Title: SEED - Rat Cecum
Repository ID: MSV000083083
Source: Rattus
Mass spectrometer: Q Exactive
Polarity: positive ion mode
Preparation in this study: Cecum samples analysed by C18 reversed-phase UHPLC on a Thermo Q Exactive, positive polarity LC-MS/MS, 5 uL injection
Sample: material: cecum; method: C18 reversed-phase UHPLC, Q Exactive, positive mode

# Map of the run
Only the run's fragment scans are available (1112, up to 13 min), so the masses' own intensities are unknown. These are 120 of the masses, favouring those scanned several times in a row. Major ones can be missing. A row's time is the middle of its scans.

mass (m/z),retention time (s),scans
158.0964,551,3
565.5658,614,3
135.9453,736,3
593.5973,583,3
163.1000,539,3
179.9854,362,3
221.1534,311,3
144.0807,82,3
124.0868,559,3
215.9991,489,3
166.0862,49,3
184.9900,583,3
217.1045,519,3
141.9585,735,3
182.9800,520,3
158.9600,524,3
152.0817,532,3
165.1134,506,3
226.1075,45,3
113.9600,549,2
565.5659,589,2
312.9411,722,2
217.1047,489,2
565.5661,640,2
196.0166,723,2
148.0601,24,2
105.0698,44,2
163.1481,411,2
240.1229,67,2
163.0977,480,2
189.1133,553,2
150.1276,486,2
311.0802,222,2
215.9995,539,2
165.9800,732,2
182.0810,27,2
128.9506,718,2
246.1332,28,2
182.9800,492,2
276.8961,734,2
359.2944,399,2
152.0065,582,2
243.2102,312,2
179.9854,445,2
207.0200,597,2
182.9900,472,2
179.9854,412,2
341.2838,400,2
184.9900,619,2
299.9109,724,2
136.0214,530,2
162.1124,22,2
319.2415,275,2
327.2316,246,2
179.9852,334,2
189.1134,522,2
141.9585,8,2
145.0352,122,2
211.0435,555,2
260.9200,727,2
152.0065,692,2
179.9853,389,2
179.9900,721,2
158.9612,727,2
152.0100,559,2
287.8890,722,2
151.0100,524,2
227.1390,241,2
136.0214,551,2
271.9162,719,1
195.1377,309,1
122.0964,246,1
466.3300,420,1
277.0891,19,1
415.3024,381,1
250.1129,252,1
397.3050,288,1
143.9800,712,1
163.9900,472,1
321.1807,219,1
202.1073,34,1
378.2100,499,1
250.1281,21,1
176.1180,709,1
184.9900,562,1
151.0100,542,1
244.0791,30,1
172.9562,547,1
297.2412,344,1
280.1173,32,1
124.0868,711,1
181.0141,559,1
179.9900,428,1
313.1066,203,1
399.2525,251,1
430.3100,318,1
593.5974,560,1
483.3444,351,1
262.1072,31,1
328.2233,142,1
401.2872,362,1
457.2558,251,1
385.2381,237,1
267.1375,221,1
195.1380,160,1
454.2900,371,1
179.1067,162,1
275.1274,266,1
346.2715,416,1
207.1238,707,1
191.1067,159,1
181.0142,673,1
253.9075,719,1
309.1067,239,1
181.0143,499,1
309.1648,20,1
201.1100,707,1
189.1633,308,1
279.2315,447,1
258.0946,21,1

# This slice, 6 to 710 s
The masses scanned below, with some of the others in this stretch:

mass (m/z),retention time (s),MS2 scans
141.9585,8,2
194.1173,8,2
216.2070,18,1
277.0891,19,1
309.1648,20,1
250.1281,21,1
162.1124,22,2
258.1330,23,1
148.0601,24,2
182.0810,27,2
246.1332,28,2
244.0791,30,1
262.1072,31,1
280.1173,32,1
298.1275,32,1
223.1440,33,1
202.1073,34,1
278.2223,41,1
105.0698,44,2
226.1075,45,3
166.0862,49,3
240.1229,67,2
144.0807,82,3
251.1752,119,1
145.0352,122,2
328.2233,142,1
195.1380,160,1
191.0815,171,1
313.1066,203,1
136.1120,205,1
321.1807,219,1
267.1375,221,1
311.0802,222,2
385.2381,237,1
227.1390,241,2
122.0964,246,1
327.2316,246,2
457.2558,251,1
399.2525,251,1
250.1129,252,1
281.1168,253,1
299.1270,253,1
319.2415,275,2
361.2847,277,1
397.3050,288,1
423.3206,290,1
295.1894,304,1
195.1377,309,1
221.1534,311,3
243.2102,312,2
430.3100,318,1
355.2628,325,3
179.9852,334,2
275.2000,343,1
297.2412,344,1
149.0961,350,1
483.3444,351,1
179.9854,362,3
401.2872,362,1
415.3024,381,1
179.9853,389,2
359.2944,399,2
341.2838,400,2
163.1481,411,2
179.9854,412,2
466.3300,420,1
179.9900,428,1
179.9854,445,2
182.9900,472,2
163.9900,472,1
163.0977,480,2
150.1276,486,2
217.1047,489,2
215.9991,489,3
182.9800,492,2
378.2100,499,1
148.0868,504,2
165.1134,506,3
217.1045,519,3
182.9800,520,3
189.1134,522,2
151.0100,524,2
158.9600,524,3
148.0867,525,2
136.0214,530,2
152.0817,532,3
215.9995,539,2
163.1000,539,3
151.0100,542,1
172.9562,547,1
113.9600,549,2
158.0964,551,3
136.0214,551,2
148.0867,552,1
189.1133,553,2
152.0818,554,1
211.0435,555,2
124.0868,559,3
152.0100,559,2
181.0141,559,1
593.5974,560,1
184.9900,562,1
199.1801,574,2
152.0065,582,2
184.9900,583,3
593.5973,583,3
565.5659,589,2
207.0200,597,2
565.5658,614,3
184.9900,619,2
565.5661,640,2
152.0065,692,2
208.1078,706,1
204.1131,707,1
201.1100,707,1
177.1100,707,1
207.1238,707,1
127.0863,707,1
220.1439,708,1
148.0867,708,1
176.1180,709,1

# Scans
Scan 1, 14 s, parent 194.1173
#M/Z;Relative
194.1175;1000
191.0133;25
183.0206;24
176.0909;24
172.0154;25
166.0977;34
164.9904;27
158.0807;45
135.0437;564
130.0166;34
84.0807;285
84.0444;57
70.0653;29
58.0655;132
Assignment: C11H16NO2+; most likely C11H15NO2 as [M+H]+. No structure assigned.
Fragment ions:
  58.0655 = C3H8N+ (loss of C8H8O2)
  70.0653 = C4H8N+ (loss of C7H8O2)
  84.0444 = C4H6NO+ (loss of C7H10O)
  84.0807 = C5H10N+ (loss of C6H6O2)
  135.0437 = C8H7O2+ (loss of C3H9N)
  194.1175 = C11H16NO2+ precursor

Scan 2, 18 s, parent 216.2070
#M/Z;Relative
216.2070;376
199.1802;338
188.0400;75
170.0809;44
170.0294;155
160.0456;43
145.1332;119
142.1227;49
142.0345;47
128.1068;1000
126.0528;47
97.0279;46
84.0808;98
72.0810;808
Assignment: C11H26N3O+; most likely C11H25N3O as [M+H]+. No structure assigned. Class: Carboximidic acids and derivatives.
Chance of each structure for C11H25N3O [M+H]+:
  CCCC(=O)NCCCNCCCCN (in silico), p=0.11
  N-[3-(4-aminobutylamino)propyl]-2-methylpropanamide, CC(C)C(=O)NCCCNCCCCN (in silico), p=0.04
  not listed, p=0.85
Fragment ions:
  72.0810 = C4H10N+ (loss of C7H16N2O)
  84.0808 = C5H10N+ (loss of C6H16N2O)
  128.1068 = C7H14NO+ (loss of C4H12N2)
  142.1227 = C8H16NO+ (loss of C3H10N2)
  145.1332 = C7H17N2O+ (loss of C4H9N)
  199.1802 = C11H23N2O+ (loss of NH3)
  216.2070 = C11H26N3O+ precursor

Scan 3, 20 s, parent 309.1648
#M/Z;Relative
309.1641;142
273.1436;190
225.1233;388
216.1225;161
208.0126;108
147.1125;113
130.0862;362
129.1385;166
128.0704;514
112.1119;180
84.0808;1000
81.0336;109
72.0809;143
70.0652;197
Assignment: C12H25N2O7+; most likely C12H24N2O7 as [M+H]+. No structure assigned. Class: Carboxylic acids and derivatives.
Chance of each structure for C12H24N2O7 [M+H]+:
  fructosyl-lysine, NC(CCCCNCC(=O)C(O)C(O)C(O)CO)C(=O)O, p=0.27
  NCCCCC(NCC(=O)C(O)C(O)C(O)CO)C(=O)O, p=0.08
  NCCCCC(NCC1(O)OC(CO)C(O)C1O)C(=O)O, p=0.07
  e-Fructoselysine, NC(CCCCNCC1(O)OC(CO)C(O)C1O)C(=O)O, p=0.05
  Glucoselysine, NC(CCCCNC1C(O)OC(CO)C(O)C1O)C(=O)O, p=0.03
  not listed, p=0.50
Fragment ions:
  70.0652 = C4H8N+
  72.0809 = C4H10N+
  81.0336 = C5H5O+
  84.0808 = C5H10N+
  112.1119 = C7H14N+ (loss of C5H11NO7)
  128.0704 = C6H10NO2+ (loss of C6H15NO5)
  129.1385 = C7H17N2+ (loss of C5H8O7)
  130.0862 = C6H12NO2+ (loss of C6H13NO5)
  147.1125 = C6H15N2O2+ (loss of C6H10O5)
  216.1225 = C10H18NO4+ (loss of C2H7NO3)
  225.1233 = C11H17N2O3+
  273.1436 = C12H21N2O5+ (loss of 2 H2O)
  309.1641 = C12H25N2O7+ precursor

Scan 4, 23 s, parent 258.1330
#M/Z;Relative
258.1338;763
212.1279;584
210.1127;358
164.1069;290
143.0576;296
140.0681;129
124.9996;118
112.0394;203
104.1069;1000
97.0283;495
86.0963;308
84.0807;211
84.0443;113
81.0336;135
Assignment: Tentative composition C12H20NO5+. May be an in-source fragment.
Fragment ions:
  81.0336 = C5H5O+ (loss of C7H15NO4)
  84.0443 = C4H6NO+ (loss of C8H14O4)
  84.0807 = C5H10N+ (loss of C7H10O5)
  86.0963 = C5H12N+ (loss of C7H8O5)
  97.0283 = C5H5O2+ (loss of C7H15NO3)
  104.1069 = C5H14NO+ (loss of C7H6O4)
  112.0394 = C5H6NO2+ (loss of C7H14O3)
  164.1069 = C10H14NO+ (loss of C2H6O4)
  210.1127 = C11H16NO3+ (loss of CH4O2)
  212.1279 = C11H18NO3+ (loss of CH2O2)
  258.1338 = C12H20NO5+ precursor

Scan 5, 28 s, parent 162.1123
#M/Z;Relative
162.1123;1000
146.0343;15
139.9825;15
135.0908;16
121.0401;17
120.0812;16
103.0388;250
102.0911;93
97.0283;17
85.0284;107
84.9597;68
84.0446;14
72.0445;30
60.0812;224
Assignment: The ion is C7H16NO3+. Class: Organonitrogen compounds.
Fragment ions:
  60.0812 = C3H10N+ (loss of C4H6O3)
  72.0445 = C3H6NO+ (loss of C4H10O2)
  84.0446 = C4H6NO+
  85.0284 = C4H5O2+
  102.0911 = C5H12NO+ (loss of C2H4O2)
  103.0388 = C4H7O3+ (loss of C3H9N)
  162.1123 = C7H16NO3+ precursor

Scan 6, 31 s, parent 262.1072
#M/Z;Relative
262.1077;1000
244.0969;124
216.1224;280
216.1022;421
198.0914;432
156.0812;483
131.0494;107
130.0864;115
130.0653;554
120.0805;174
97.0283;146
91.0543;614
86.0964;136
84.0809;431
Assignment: The ion is C14H16NO4+. Class: Carboxylic acids and derivatives.
Fragment ions:
  84.0809 = C5H10N+ (loss of C9H6O4)
  91.0543 = C7H7+ (loss of C7H9NO4)
  97.0283 = C5H5O2+ (loss of C9H11NO2)
  120.0805 = C8H10N+ (loss of C6H6O4)
  130.0653 = C9H8N+ (loss of C5H8O4)
  130.0864 = C6H12NO2+ (loss of C8H4O2)
  131.0494 = C9H7O+ (loss of C5H9NO3)
  156.0812 = C11H10N+ (loss of C3H6O4)
  198.0914 = C13H12NO+ (loss of CH2O2 + H2O)
  216.1022 = C13H14NO2+ (loss of CH2O2)
  244.0969 = C14H14NO3+ (loss of H2O)
  262.1077 = C14H16NO4+ precursor

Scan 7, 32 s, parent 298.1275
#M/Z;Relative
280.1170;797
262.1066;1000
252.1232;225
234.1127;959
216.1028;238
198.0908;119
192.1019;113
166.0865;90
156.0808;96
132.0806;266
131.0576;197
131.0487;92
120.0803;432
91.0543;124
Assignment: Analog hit: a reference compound | O=CC(NC(Cc1ccccc1)C(=O)O)C(O)C(O)C(O)CO | [M+H]+ | delta -30.0106 | -CH2O. Formula C14H19NO6, [M+H]+. The link is tentative.
Fragment ions:
  91.0543 = C7H7+
  120.0803 = C8H10N+ (loss of C6H10O6)
  131.0487 = C9H7O+ (loss of C5H13NO5)
  132.0806 = C9H10N+ (loss of C5H10O6)
  156.0808 = C11H10N+
  166.0865 = C9H12NO2+ (loss of C5H8O4)
  192.1019 = C11H14NO2+ (loss of C3H6O4)
  198.0908 = C13H12NO+
  216.1028 = C13H14NO2+
  234.1127 = C13H16NO3+ (loss of CH2O2 + H2O)
  252.1232 = C13H18NO4+ (loss of CH2O2)
  262.1066 = C14H16NO4+ (loss of 2 H2O)
  280.1170 = C14H18NO5+ (loss of H2O)

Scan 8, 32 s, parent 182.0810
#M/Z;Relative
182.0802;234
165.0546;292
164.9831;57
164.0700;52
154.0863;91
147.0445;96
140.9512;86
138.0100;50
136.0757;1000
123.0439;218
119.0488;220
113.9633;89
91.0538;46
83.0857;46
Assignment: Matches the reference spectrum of Tyrosine. Formula C9H11NO3, ion [M+H]+, structure NC(Cc1ccc(O)cc1)C(=O)O. Belongs to Carboxylic acids and derivatives.
Fragment ions:
  91.0538 = C7H7+ (loss of C2H5NO3)
  119.0488 = C8H7O+ (loss of CH5NO2)
  123.0439 = C7H7O2+ (loss of C2H5NO)
  136.0757 = C8H10NO+ (loss of CH2O2)
  147.0445 = C9H7O2+ (loss of H2O + NH3)
  165.0546 = C9H9O3+ (loss of NH3)
  182.0802 = C9H12NO3+ precursor

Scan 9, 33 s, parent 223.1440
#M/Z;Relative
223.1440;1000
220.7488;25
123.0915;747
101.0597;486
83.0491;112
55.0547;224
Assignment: Tentative composition C12H19N2O2+.
Fragment ions:
  55.0547 = C4H7+ (loss of C8H12N2O2)
  83.0491 = C5H7O+ (loss of C7H12N2O)
  101.0597 = C5H9O2+ (loss of C7H10N2)
  123.0915 = C7H11N2+ (loss of C5H8O2)
  223.1440 = C12H19N2O2+ precursor

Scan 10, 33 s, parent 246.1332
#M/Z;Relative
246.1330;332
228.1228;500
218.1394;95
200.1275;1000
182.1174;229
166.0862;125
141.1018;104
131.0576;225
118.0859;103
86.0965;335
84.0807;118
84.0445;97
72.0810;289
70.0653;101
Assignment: The ion is C11H20NO5+. Class: Carboxylic acids and derivatives.
Fragment ions:
  70.0653 = C4H8N+ (loss of C7H12O5)
  72.0810 = C4H10N+ (loss of C7H10O5)
  84.0445 = C4H6NO+ (loss of C7H14O4)
  84.0807 = C5H10N+ (loss of C6H10O5)
  86.0965 = C5H12N+ (loss of C6H8O5)
  118.0859 = C5H12NO2+ (loss of C6H8O3)
  166.0862 = C9H12NO2+
  182.1174 = C10H16NO2+ (loss of CH2O2 + H2O)
  200.1275 = C10H18NO3+ (loss of CH2O2)
  218.1394 = C10H20NO4+ (loss of CO)
  228.1228 = C11H18NO4+ (loss of H2O)
  246.1330 = C11H20NO5+ precursor

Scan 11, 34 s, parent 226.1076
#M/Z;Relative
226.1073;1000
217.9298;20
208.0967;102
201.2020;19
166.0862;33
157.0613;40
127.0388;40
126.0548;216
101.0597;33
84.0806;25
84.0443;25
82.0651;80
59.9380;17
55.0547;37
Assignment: The ion is C11H16NO4+.
Fragment ions:
  55.0547 = C4H7+ (loss of C7H9NO4)
  82.0651 = C5H8N+ (loss of C6H8O4)
  84.0443 = C4H6NO+ (loss of C7H10O3)
  84.0806 = C5H10N+ (loss of C6H6O4)
  101.0597 = C5H9O2+ (loss of C6H7NO2)
  126.0548 = C6H8NO2+ (loss of C5H8O2)
  127.0388 = C6H7O3+ (loss of C5H9NO)
  166.0862 = C9H12NO2+ (loss of C2H4O2)
  208.0967 = C11H14NO3+ (loss of H2O)
  226.1073 = C11H16NO4+ precursor

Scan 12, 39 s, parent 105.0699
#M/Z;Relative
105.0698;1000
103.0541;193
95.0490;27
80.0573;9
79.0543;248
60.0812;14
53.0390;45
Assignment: The ion is C8H9+.
Fragment ions:
  53.0390 = C4H5+ (loss of C4H4)
  79.0543 = C6H7+ (loss of C2H2)
  105.0698 = C8H9+ precursor

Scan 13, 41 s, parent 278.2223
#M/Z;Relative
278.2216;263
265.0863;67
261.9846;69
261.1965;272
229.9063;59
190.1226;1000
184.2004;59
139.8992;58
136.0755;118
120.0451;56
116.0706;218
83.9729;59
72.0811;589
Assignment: C16H28N3O+; most likely C16H27N3O as [M+H]+. No structure assigned.
Chance of each structure for C16H27N3O [M+H]+:
  NCCCCNCCCNC(=O)CCc1ccccc1 (in silico), p=0.14
  CCc1ccc(C(=O)NCCCNCCCCN)cc1 (in silico), p=0.05
  NCCCNCCCCNC(=O)CCc1ccccc1 (in silico), p=0.03
  not listed, p=0.78
Fragment ions:
  72.0811 = C4H10N+
  120.0451 = C7H6NO+ (loss of C9H22N2)
  136.0755 = C8H10NO+ (loss of C8H18N2)
  190.1226 = C12H16NO+ (loss of C4H12N2)
  261.1965 = C16H25N2O+ (loss of NH3)
  278.2216 = C16H28N3O+ precursor

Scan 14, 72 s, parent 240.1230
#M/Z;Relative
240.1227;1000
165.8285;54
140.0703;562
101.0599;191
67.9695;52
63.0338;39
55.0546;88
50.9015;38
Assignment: The ion is C12H18NO4+.
Chance of each structure for C12H17NO4 [M+H]+:
  CCc1c(O)c(=O)ccn1CCCCC(=O)O (in silico), p=0.17
  not listed, p=0.83
Fragment ions:
  55.0546 = C4H7+ (loss of C8H11NO4)
  101.0599 = C5H9O2+ (loss of C7H9NO2)
  140.0703 = C7H10NO2+ (loss of C5H8O2)
  240.1227 = C12H18NO4+ precursor

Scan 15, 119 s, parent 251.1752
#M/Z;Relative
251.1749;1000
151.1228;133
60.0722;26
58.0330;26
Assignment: The ion is C14H23N2O2+.
Fragment ions:
  151.1228 = C9H15N2+ (loss of C5H8O2)
  251.1749 = C14H23N2O2+ precursor

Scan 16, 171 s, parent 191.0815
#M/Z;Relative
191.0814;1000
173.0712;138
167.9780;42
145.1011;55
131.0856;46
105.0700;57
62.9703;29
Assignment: The ion is C10H11N2O2+. May be an in-source fragment.
Fragment ions:
  105.0700 = C8H9+ (loss of C2H2N2O2)
  173.0712 = C10H9N2O+ (loss of H2O)
  191.0814 = C10H11N2O2+ precursor

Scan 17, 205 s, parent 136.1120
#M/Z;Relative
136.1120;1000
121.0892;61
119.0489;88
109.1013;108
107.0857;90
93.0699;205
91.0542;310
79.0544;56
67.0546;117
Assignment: The ion is C9H14N+.
Fragment ions:
  67.0546 = C5H7+ (loss of C4H7N)
  79.0544 = C6H7+ (loss of C3H7N)
  91.0542 = C7H7+ (loss of C2H7N)
  93.0699 = C7H9+ (loss of C2H5N)
  107.0857 = C8H11+ (loss of CH3N)
  109.1013 = C8H13+ (loss of HCN)
  121.0892 = C8H11N+•
  136.1120 = C9H14N+ precursor

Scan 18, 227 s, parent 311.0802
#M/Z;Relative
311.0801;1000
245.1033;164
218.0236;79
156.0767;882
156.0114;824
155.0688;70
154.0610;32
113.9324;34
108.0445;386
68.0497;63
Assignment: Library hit: Sulfadimethoxine; C12H14N4O4S; [M+H]+; COc1cc(NS(=O)(=O)c2ccc(N)cc2)nc(OC)n1. The isomer Sulfadoxine (COc1ncnc(NS(=O)(=O)c2ccc(N)cc2)c1OC) fits about as well. (Benzenoids > Benzene and substituted derivatives).
Fragment ions:
  108.0445 = C6H6NO+
  156.0114 = C6H6NO2S+ (loss of C6H9N3O2)
  156.0767 = C6H10N3O2+ (loss of C6H5NO2S)
  218.0236 = C6H8N3O4S+ (loss of C6H7N)
  245.1033 = C12H13N4O2+ (loss of H2O2S)
  311.0801 = C12H15N4O4S+ precursor

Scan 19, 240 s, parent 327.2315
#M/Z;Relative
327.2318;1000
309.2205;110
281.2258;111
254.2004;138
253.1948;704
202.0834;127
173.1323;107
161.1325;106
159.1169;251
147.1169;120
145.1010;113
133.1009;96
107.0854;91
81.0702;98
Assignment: The ion is C22H31O2+. Class: Steroids and steroid derivatives.
Fragment ions:
  81.0702 = C6H9+
  107.0854 = C8H11+
  133.1009 = C10H13+ (loss of C12H18O2)
  145.1010 = C11H13+ (loss of C11H18O2)
  147.1169 = C11H15+ (loss of C11H16O2)
  159.1169 = C12H15+ (loss of C10H16O2)
  161.1325 = C12H17+ (loss of C10H14O2)
  173.1323 = C13H17+ (loss of C9H14O2)
  253.1948 = C19H25+ (loss of C3H6O2)
  281.2258 = C21H29+ (loss of CH2O2)
  309.2205 = C22H29O+ (loss of H2O)
  327.2318 = C22H31O2+ precursor

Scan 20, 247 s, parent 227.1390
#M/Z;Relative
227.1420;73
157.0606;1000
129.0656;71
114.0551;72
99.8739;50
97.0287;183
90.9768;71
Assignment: C11H19N2O3+; most likely C11H18N2O3 as [M+H]+. No structure assigned. Class: Azolidines.
Fragment ions:
  97.0287 = C5H5O2+ (loss of C6H14N2O)
  114.0551 = C5H8NO2+ (loss of C6H11NO)
  129.0656 = C5H9N2O2+ (loss of C6H10O)
  157.0606 = C6H9N2O3+ (loss of C5H10)

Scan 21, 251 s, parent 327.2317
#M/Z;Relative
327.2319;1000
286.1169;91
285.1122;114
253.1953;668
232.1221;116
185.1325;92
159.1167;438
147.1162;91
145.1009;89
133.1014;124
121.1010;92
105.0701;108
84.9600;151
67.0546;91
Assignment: The ion is C22H31O2+.
Fragment ions:
  67.0546 = C5H7+
  105.0701 = C8H9+
  121.1010 = C9H13+
  133.1014 = C10H13+ (loss of C12H18O2)
  145.1009 = C11H13+ (loss of C11H18O2)
  147.1162 = C11H15+ (loss of C11H16O2)
  159.1167 = C12H15+ (loss of C10H16O2)
  185.1325 = C14H17+ (loss of C8H14O2)
  253.1953 = C19H25+ (loss of C3H6O2)
  327.2319 = C22H31O2+ precursor

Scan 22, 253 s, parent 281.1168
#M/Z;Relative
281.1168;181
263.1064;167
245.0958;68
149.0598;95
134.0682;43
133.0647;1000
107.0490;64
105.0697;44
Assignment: The ion is C18H17O3+. Class: Furanoid lignans.
Fragment ions:
  105.0697 = C8H9+ (loss of C10H8O3)
  107.0490 = C7H7O+ (loss of C11H10O2)
  133.0647 = C9H9O+ (loss of C9H8O2)
  149.0598 = C9H9O2+ (loss of C9H8O)
  245.0958 = C18H13O+ (loss of 2 H2O)
  263.1064 = C18H15O2+ (loss of H2O)
  281.1168 = C18H17O3+ precursor

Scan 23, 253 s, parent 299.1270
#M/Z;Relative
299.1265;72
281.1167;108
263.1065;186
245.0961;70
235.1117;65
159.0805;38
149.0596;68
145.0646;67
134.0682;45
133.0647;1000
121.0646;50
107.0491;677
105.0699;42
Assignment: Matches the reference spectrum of Enterolactone. Formula C18H18O4, ion [M+H]+, structure O=C1OCC(Cc2cccc(O)c2)C1Cc1cccc(O)c1. Class: Lignans, neolignans and related compounds > Furanoid lignans.
Fragment ions:
  105.0699 = C8H9+ (loss of C10H10O4)
  107.0491 = C7H7O+ (piece *Cc1cccc(O)c1)
  121.0646 = C8H9O+ (loss of C10H10O3)
  133.0647 = C9H9O+ (loss of C9H10O3)
  145.0646 = C10H9O+ (loss of C8H10O3)
  149.0596 = C9H9O2+ (loss of C9H10O2)
  159.0805 = C11H11O+ (loss of C7H8O3)
  235.1117 = C17H15O+ (loss of CH2O2 + H2O)
  245.0961 = C18H13O+ (loss of 3 H2O)
  263.1065 = C18H15O2+ (loss of 2 H2O)
  281.1167 = C18H17O3+ (loss of H2O)
  299.1265 = C18H19O4+ precursor

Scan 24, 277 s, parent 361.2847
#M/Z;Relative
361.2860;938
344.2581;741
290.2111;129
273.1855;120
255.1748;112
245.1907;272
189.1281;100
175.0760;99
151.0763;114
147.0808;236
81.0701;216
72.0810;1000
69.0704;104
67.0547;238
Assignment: The ion is C22H37N2O2+.
Fragment ions:
  67.0547 = C5H7+
  69.0704 = C5H9+
  72.0810 = C4H10N+
  81.0701 = C6H9+
  147.0808 = C10H11O+
  175.0760 = C11H11O2+ (loss of C11H26N2)
  189.1281 = C13H17O+ (loss of C9H20N2O)
  245.1907 = C17H25O+ (loss of C5H12N2O)
  273.1855 = C18H25O2+ (loss of C4H12N2)
  290.2111 = C18H28NO2+ (loss of C4H9N)
  344.2581 = C22H34NO2+ (loss of NH3)
  361.2860 = C22H37N2O2+ precursor

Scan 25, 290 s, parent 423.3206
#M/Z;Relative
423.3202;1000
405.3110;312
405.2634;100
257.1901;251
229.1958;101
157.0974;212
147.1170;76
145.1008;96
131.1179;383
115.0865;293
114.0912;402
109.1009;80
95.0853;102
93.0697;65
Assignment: C24H43N2O4+; most likely C24H42N2O4 as [M+H]+. No structure assigned.
Fragment ions:
  93.0697 = C7H9+
  95.0853 = C7H11+
  109.1009 = C8H13+
  114.0912 = C6H12NO+
  115.0865 = C5H11N2O+
  131.1179 = C6H15N2O+
  145.1008 = C11H13+
  147.1170 = C11H15+
  157.0974 = C7H13N2O2+
  229.1958 = C17H25+ (loss of C7H18N2O4)
  405.3110 = C24H41N2O3+ (loss of H2O)
  423.3202 = C24H43N2O4+ precursor

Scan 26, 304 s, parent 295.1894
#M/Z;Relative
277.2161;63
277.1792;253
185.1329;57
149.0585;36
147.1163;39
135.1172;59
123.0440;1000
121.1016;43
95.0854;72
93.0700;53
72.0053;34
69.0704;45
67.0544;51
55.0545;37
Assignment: C17H27O4+; most likely C17H26O4 as [M+H]+. No structure assigned.
Chance of each structure for C17H26O4 [M+H]+:
  O=C(O)CCCCCCCCCCc1cc(O)cc(O)c1 (in silico), p=0.20
  11-(3,4-dihydroxyphenyl)undecanoic acid, O=C(O)CCCCCCCCCCc1ccc(O)c(O)c1, p=0.04
  not listed, p=0.76
Fragment ions:
  67.0544 = C5H7+
  69.0704 = C5H9+
  93.0700 = C7H9+
  95.0854 = C7H11+
  121.1016 = C9H13+ (loss of C8H14O4)
  123.0440 = C7H7O2+ (loss of C10H20O2)
  135.1172 = C10H15+ (loss of C7H12O4)
  185.1329 = C14H17+
  277.1792 = C17H25O3+ (loss of H2O)

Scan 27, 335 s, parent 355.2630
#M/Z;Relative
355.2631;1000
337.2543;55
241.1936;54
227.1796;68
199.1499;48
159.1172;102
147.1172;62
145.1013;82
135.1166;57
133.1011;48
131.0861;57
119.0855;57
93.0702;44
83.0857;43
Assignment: The ion is C24H35O2+. Class: Steroids and steroid derivatives.
Fragment ions:
  83.0857 = C6H11+
  93.0702 = C7H9+
  119.0855 = C9H11+
  131.0861 = C10H11+
  133.1011 = C10H13+
  135.1166 = C10H15+
  145.1013 = C11H13+
  147.1172 = C11H15+
  159.1172 = C12H15+ (loss of C12H20O2)
  227.1796 = C17H23+ (loss of C7H12O2)
  355.2631 = C24H35O2+ precursor

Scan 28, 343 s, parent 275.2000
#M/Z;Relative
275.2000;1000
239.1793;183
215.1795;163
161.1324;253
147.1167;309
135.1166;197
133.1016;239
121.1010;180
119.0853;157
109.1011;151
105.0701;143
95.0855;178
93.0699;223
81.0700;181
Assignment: The ion is C18H27O2+. Class: Fatty Acyls.
Fragment ions:
  81.0700 = C6H9+ (loss of C12H18O2)
  93.0699 = C7H9+ (loss of C11H18O2)
  95.0855 = C7H11+ (loss of C11H16O2)
  105.0701 = C8H9+ (loss of C10H18O2)
  109.1011 = C8H13+ (loss of C10H14O2)
  119.0853 = C9H11+ (loss of C9H16O2)
  121.1010 = C9H13+ (loss of C9H14O2)
  133.1016 = C10H13+ (loss of C8H14O2)
  135.1166 = C10H15+ (loss of C8H12O2)
  147.1167 = C11H15+ (loss of C7H12O2)
  161.1324 = C12H17+ (loss of C6H10O2)
  215.1795 = C16H23+ (loss of C2H4O2)
  239.1793 = C18H23+ (loss of 2 H2O)
  275.2000 = C18H27O2+ precursor

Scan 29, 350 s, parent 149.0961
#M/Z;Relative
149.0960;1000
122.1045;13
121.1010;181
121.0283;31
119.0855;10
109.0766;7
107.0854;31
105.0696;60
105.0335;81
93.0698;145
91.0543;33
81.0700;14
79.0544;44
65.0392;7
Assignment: The ion is C10H13O+.
Fragment ions:
  79.0544 = C6H7+ (loss of C4H6O)
  81.0700 = C6H9+ (loss of C4H4O)
  91.0543 = C7H7+ (loss of C3H6O)
  93.0698 = C7H9+ (loss of C3H4O)
  105.0335 = C7H5O+ (loss of C3H8)
  105.0696 = C8H9+ (loss of C2H4O)
  107.0854 = C8H11+ (loss of C2H2O)
  119.0855 = C9H11+ (loss of CH2O)
  121.1010 = C9H13+ (loss of CO)
  149.0960 = C10H13O+ precursor

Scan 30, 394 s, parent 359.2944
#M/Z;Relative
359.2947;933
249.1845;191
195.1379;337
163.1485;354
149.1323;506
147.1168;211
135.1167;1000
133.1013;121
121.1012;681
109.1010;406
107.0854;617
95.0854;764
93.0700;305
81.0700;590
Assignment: [M+H-H2O]+, C24H40O3, CC(CCC(=O)O)C1CCC2C3CCC4CC(O)CCC4(C)C3CCC12C, Lithocholic acid [level 2] A positional isomer or stereoisomer could give the same spectrum. (Lipids and lipid-like molecules / Steroids and steroid derivatives).
Fragment ions:
  81.0700 = C6H9+
  93.0700 = C7H9+
  95.0854 = C7H11+
  107.0854 = C8H11+
  109.1010 = C8H13+
  121.1012 = C9H13+
  133.1013 = C10H13+
  135.1167 = C10H15+
  147.1168 = C11H15+
  149.1323 = C11H17+
  163.1485 = C12H19+ (loss of C12H20O2)
  195.1379 = C12H19O2+ (loss of C12H20)
  249.1845 = C16H25O2+ (loss of C8H14)
  359.2947 = C24H39O2+ precursor

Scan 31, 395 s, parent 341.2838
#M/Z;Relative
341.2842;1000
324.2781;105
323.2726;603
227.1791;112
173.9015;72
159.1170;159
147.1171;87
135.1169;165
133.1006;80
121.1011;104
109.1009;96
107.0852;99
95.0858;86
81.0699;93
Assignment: Comes out with scan 30, and together they fit one molecule, C24H40O3, as [M+H-H2O]+ there and [M+H-2H2O]+ here. That would make the ion C24H37O+.
Chance of each structure:
  CC(CCC=O)C1CCC2C3CCC4CC(O)CCC4(C)C3=CCC12C as [M+H-H2O]+, p=0.04
  CC(=O)CCCC1CCC2C3CC=C4CC(O)CCC4(C)C3CCC12C as [M+H-H2O]+, p=0.03
  Lithocholic acid, CC(CCC(=O)O)C1CCC2C3CCC4CC(O)CCC4(C)C3CCC12C as [M+H-2H2O]+, p=0.03
  not listed, p=0.90
Fragment ions:
  81.0699 = C6H9+
  95.0858 = C7H11+
  107.0852 = C8H11+
  109.1009 = C8H13+
  121.1011 = C9H13+
  133.1006 = C10H13+
  135.1169 = C10H15+
  147.1171 = C11H15+ (loss of C13H22O)
  159.1170 = C12H15+ (loss of C12H22O)
  227.1791 = C17H23+ (loss of C7H14O)
  323.2726 = C24H35+ (loss of H2O)
  341.2842 = C24H37O+ precursor

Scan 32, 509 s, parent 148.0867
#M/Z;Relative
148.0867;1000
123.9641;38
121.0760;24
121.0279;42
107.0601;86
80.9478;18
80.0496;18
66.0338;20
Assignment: The ion is C8H10N3+.
Fragment ions:
  66.0338 = C4H4N+ (loss of C4H6N2)
  80.0496 = C5H6N+ (loss of C3H4N2)
  107.0601 = C6H7N2+ (loss of C2H3N)
  121.0760 = C7H9N2+ (loss of HCN)
  148.0867 = C8H10N3+ precursor

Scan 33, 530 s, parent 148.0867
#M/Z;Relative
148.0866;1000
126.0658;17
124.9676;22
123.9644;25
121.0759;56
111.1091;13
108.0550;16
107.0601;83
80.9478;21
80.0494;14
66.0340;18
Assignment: The ion is C8H10N3+.
Fragment ions:
  66.0340 = C4H4N+ (loss of C4H6N2)
  80.0494 = C5H6N+ (loss of C3H4N2)
  107.0601 = C6H7N2+ (loss of C2H3N)
  108.0550 = C5H6N3+ (loss of C3H4)
  121.0759 = C7H9N2+ (loss of HCN)
  148.0866 = C8H10N3+ precursor

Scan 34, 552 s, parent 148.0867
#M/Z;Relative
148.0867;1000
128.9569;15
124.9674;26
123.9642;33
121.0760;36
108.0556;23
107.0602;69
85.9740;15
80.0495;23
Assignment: The ion is C8H10N3+.
Fragment ions:
  80.0495 = C5H6N+ (loss of C3H4N2)
  107.0602 = C6H7N2+ (loss of C2H3N)
  108.0556 = C5H6N3+ (loss of C3H4)
  121.0760 = C7H9N2+ (loss of HCN)
  148.0867 = C8H10N3+ precursor

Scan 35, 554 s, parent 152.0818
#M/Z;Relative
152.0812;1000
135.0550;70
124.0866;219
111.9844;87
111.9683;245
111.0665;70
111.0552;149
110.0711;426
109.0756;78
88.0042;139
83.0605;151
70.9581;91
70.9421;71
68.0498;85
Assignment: The ion is C7H10N3O+.
Fragment ions:
  68.0498 = C4H6N+ (loss of C3H4N2O)
  83.0605 = C4H7N2+ (loss of C3H3NO)
  109.0756 = C6H9N2+ (loss of HNCO)
  110.0711 = C5H8N3+ (loss of C2H2O)
  111.0552 = C5H7N2O+ (loss of C2H3N)
  124.0866 = C6H10N3+ (loss of CO)
  135.0550 = C7H7N2O+ (loss of NH3)
  152.0812 = C7H10N3O+ precursor

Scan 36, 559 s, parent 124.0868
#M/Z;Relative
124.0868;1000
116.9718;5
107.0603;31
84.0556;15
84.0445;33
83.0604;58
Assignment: The ion is C6H10N3+. Class: Diazines.
Fragment ions:
  83.0604 = C4H7N2+ (loss of C2H3N)
  84.0556 = C3H6N3+ (loss of C3H4)
  107.0603 = C6H7N2+ (loss of NH3)
  124.0868 = C6H10N3+ precursor

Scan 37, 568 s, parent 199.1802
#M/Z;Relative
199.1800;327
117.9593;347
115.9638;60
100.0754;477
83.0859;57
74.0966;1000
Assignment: C11H23N2O+; most likely C11H22N2O as [M+H]+. No structure assigned. Class: Organic carbonic acids and derivatives.
Chance of each structure for C11H22N2O [M+H]+:
  3-cyclohexyl-1,1-diethylurea, CCN(CC)C(=O)NC1CCCCC1, p=0.19
  not listed, p=0.81
Fragment ions:
  74.0966 = C4H12N+ (loss of C7H11NO)
  83.0859 = C6H11+ (loss of C5H12N2O)
  100.0754 = C5H10NO+ (loss of C6H13N)
  199.1800 = C11H23N2O+ precursor

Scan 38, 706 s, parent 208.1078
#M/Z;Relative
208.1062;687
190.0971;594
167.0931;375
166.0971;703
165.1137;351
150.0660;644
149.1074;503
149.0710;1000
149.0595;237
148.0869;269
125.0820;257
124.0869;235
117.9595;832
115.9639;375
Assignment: Precursor loses H2O to 190.0971, C2H2O to 166.0971, C2H4O2 to 148.0869. By mass alone: 166.0971 C8H12N3O+, 149.1074 C9H13N2+, 148.0869 C8H10N3+, 124.0869 C6H10N3+.

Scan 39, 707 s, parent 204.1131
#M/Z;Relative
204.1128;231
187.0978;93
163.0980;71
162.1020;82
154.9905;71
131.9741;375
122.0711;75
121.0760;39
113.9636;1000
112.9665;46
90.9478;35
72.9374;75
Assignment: Tentative composition C11H14N3O+. This spectrum alone may not be enough to confirm it. Much of the strong signal is not assigned to this ion.

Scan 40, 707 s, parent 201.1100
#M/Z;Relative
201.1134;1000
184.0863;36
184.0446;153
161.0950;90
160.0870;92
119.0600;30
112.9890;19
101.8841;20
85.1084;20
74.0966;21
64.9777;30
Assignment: By mass alone: 119.0600 C7H7N2+.

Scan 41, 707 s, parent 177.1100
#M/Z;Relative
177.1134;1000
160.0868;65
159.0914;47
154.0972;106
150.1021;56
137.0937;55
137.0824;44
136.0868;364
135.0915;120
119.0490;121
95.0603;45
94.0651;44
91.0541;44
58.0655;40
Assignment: By mass alone: 95.0603 C5H7N2+, 94.0651 C6H8N+, 58.0655 C3H8N+.

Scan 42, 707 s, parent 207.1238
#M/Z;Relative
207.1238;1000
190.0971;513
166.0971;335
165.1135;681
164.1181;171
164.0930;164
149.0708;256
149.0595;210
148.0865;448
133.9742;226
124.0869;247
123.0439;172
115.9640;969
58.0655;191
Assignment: The ion is C10H15N4O+.
Fragment ions:
  58.0655 = C3H8N+ (loss of C7H7N3O)
  124.0869 = C6H10N3+ (loss of C4H5NO)
  148.0865 = C8H10N3+ (loss of C2H5NO)
  149.0708 = C8H9N2O+ (loss of C2H6N2)
  164.1181 = C9H14N3+ (loss of HNCO)
  165.1135 = C8H13N4+ (loss of C2H2O)
  166.0971 = C8H12N3O+ (loss of C2H3N)
  190.0971 = C10H12N3O+ (loss of NH3)
  207.1238 = C10H15N4O+ precursor

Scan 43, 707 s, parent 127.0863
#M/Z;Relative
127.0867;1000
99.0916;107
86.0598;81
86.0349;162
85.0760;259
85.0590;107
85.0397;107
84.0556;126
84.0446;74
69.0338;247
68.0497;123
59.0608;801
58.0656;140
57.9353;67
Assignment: C6H11N2O+; most likely C6H10N2O as [M+H]+. No structure assigned.
Chance of each structure for C6H10N2O [M+H]+:
  2,4-dimethyl-4,5-dihydro-1H-pyrimidin-6-one, CC1=NC(C)CC(=O)N1, p=0.45
  2-methyl-1,4,5,6-tetrahydro-1,3-diazepin-7-one, CC1=NCCCC(=O)N1, p=0.06
  not listed, p=0.49
Fragment ions:
  58.0656 = C3H8N+ (loss of C3H3NO)
  59.0608 = C2H7N2+ (loss of C4H4O)
  68.0497 = C4H6N+ (loss of C2H5NO)
  69.0338 = C4H5O+ (loss of C2H6N2)
  84.0446 = C4H6NO+ (loss of C2H5N)
  85.0397 = C3H5N2O+ (loss of C3H6)
  85.0760 = C4H9N2+ (loss of C2H2O)
  86.0598 = C4H8NO+ (loss of C2H3N)
  99.0916 = C5H11N2+ (loss of CO)
  127.0867 = C6H11N2O+ precursor

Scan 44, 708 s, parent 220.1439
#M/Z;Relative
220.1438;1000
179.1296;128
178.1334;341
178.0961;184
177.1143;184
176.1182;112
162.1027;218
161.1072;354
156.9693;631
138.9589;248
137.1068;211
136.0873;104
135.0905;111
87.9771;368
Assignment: Tentative composition C12H18N3O+. Another ion of the same compound would help confirm this.
Fragment ions:
  136.0873 = C7H10N3+ (loss of C5H8O)
  137.1068 = C8H13N2+ (loss of C4H5NO)
  161.1072 = C10H13N2+ (loss of C2H5NO)
  162.1027 = C9H12N3+ (loss of C3H6O)
  176.1182 = C10H14N3+ (loss of C2H4O)
  178.1334 = C10H16N3+ (loss of C2H2O)
  179.1296 = C11H17NO+•
  220.1438 = C12H18N3O+ precursor

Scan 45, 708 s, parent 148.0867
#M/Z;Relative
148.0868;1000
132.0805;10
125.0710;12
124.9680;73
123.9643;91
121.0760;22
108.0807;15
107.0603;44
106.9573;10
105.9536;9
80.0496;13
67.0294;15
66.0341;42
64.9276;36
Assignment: The ion is C8H10N3+.

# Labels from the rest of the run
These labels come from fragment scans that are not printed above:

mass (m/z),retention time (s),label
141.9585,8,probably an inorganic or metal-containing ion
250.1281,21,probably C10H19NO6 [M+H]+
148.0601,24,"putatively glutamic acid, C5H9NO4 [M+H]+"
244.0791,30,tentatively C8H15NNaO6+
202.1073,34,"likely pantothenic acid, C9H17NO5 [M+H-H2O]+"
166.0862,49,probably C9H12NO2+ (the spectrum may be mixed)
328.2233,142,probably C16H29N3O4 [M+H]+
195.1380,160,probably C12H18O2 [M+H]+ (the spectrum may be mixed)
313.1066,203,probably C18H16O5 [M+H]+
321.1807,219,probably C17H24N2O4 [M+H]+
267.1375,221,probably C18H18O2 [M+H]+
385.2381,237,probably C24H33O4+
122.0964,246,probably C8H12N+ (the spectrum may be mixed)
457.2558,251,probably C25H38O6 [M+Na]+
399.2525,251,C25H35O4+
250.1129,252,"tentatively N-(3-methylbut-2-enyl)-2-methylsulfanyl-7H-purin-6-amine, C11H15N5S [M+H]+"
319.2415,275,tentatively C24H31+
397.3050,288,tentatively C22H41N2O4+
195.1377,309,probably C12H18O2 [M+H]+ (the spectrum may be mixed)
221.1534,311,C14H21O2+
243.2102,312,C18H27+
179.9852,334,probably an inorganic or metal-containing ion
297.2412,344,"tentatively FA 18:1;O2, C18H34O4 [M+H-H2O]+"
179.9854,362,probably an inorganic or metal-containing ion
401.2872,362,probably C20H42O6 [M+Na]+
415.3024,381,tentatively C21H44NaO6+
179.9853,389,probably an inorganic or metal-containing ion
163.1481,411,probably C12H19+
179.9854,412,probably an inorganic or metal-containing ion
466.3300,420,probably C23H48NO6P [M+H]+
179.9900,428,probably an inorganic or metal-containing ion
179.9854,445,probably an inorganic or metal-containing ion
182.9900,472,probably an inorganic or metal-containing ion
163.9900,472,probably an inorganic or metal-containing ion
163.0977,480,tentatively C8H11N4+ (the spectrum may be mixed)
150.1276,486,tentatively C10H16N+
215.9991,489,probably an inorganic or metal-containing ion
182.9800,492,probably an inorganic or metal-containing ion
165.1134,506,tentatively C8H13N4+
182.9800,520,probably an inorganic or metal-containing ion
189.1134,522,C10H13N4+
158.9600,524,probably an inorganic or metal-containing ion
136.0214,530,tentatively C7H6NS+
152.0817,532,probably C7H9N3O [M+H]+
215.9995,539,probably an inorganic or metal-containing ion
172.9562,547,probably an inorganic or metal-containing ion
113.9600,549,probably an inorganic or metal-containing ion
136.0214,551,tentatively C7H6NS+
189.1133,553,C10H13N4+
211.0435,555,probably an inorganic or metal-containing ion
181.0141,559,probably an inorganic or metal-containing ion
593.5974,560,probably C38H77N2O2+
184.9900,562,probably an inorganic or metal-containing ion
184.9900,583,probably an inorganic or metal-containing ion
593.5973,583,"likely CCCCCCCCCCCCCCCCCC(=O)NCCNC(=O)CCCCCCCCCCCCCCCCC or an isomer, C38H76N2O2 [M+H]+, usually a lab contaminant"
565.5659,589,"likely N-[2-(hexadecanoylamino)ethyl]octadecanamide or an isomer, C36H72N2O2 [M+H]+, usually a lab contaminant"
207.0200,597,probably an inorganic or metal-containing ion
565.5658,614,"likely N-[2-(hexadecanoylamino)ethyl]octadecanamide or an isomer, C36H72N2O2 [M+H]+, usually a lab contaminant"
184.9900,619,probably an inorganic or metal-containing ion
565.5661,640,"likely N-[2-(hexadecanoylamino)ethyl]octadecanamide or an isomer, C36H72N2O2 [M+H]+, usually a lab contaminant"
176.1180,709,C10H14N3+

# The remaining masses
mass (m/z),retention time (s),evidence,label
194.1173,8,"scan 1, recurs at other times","probably C11H15NO2 [M+H]+ (perhaps background, or a peak's tail)"
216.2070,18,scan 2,probably C11H25N3O [M+H]+
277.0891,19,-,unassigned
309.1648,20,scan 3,probably C12H24N2O7 [M+H]+
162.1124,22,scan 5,C7H16NO3+
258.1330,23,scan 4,tentatively C12H20NO5+
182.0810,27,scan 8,"putatively Tyrosine, C9H11NO3 [M+H]+"
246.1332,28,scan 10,C11H20NO5+
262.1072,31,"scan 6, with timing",probably [M+H-2H2O]+ of the molecule that gives 298.1275 (C14H19NO6)
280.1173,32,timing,probably [M+H-H2O]+ of the molecule that gives 298.1275 (C14H19NO6)
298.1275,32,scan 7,probably C14H19NO6 [M+H]+
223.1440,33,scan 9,tentatively C12H19N2O2+
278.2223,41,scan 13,probably C16H27N3O [M+H]+
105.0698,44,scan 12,C8H9+
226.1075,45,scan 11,C11H16NO4+
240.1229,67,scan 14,C12H18NO4+
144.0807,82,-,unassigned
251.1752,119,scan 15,C14H23N2O2+
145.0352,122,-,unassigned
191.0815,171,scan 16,C10H11N2O2+
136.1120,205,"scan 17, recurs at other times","C9H14N+ (perhaps background, or a peak's tail)"
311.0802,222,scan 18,"putatively Sulfadimethoxine or an isomer, C12H14N4O4S [M+H]+, often an added standard"
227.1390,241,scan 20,probably C11H18N2O3 [M+H]+
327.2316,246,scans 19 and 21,C22H31O2+
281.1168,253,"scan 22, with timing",probably [M+H-H2O]+ of the molecule that gives 299.1270 (putatively Enterolactone)
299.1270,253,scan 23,"putatively Enterolactone, C18H18O4 [M+H]+"
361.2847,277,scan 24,C22H37N2O2+
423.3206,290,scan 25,probably C24H42N2O4 [M+H]+
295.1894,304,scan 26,probably C17H26O4 [M+H]+
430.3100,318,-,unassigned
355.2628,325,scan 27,C24H35O2+
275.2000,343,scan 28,C18H27O2+
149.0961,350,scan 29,C10H13O+
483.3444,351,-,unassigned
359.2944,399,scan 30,"putatively Lithocholic acid, C24H40O3 [M+H-H2O]+"
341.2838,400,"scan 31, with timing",probably [M+H-2H2O]+ of the molecule that gives 359.2944 (putatively Lithocholic acid)
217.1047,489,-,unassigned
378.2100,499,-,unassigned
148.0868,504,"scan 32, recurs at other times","C8H10N3+ (perhaps background, or a peak's tail)"
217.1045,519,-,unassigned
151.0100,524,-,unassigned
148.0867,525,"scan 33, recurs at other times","C8H10N3+ (perhaps background, or a peak's tail)"
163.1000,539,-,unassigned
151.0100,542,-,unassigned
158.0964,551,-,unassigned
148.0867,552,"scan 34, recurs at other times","C8H10N3+ (perhaps background, or a peak's tail)"
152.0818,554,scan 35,C7H10N3O+
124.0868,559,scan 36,C6H10N3+
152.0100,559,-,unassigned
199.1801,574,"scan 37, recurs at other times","probably C11H22N2O [M+H]+ (perhaps background, or a peak's tail)"
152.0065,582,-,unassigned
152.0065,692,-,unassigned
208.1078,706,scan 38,unassigned
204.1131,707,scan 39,tentatively C11H14N3O+ (the spectrum may be mixed)
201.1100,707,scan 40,unassigned
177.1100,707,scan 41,unassigned
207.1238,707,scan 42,C10H15N4O+
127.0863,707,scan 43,probably C6H10N2O [M+H]+
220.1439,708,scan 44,tentatively C12H18N3O+
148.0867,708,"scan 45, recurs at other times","probably C8H10N3+ (perhaps background, or a peak's tail)"

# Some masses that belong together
- At 32 s, 3 masses probably come from one molecule, C14H19NO6: 298.1275 [M+H]+, 280.1173 [M+H-H2O]+ and 262.1072 [M+H-2H2O]+.
- At 253 s, 2 masses probably come from one molecule, putatively Enterolactone (C18H18O4): 299.1270 [M+H]+ and 281.1168 [M+H-H2O]+.
- At 399 s, 2 masses probably come from one molecule, putatively Lithocholic acid (C24H40O3): 359.2944 [M+H-H2O]+ and 341.2838 [M+H-2H2O]+.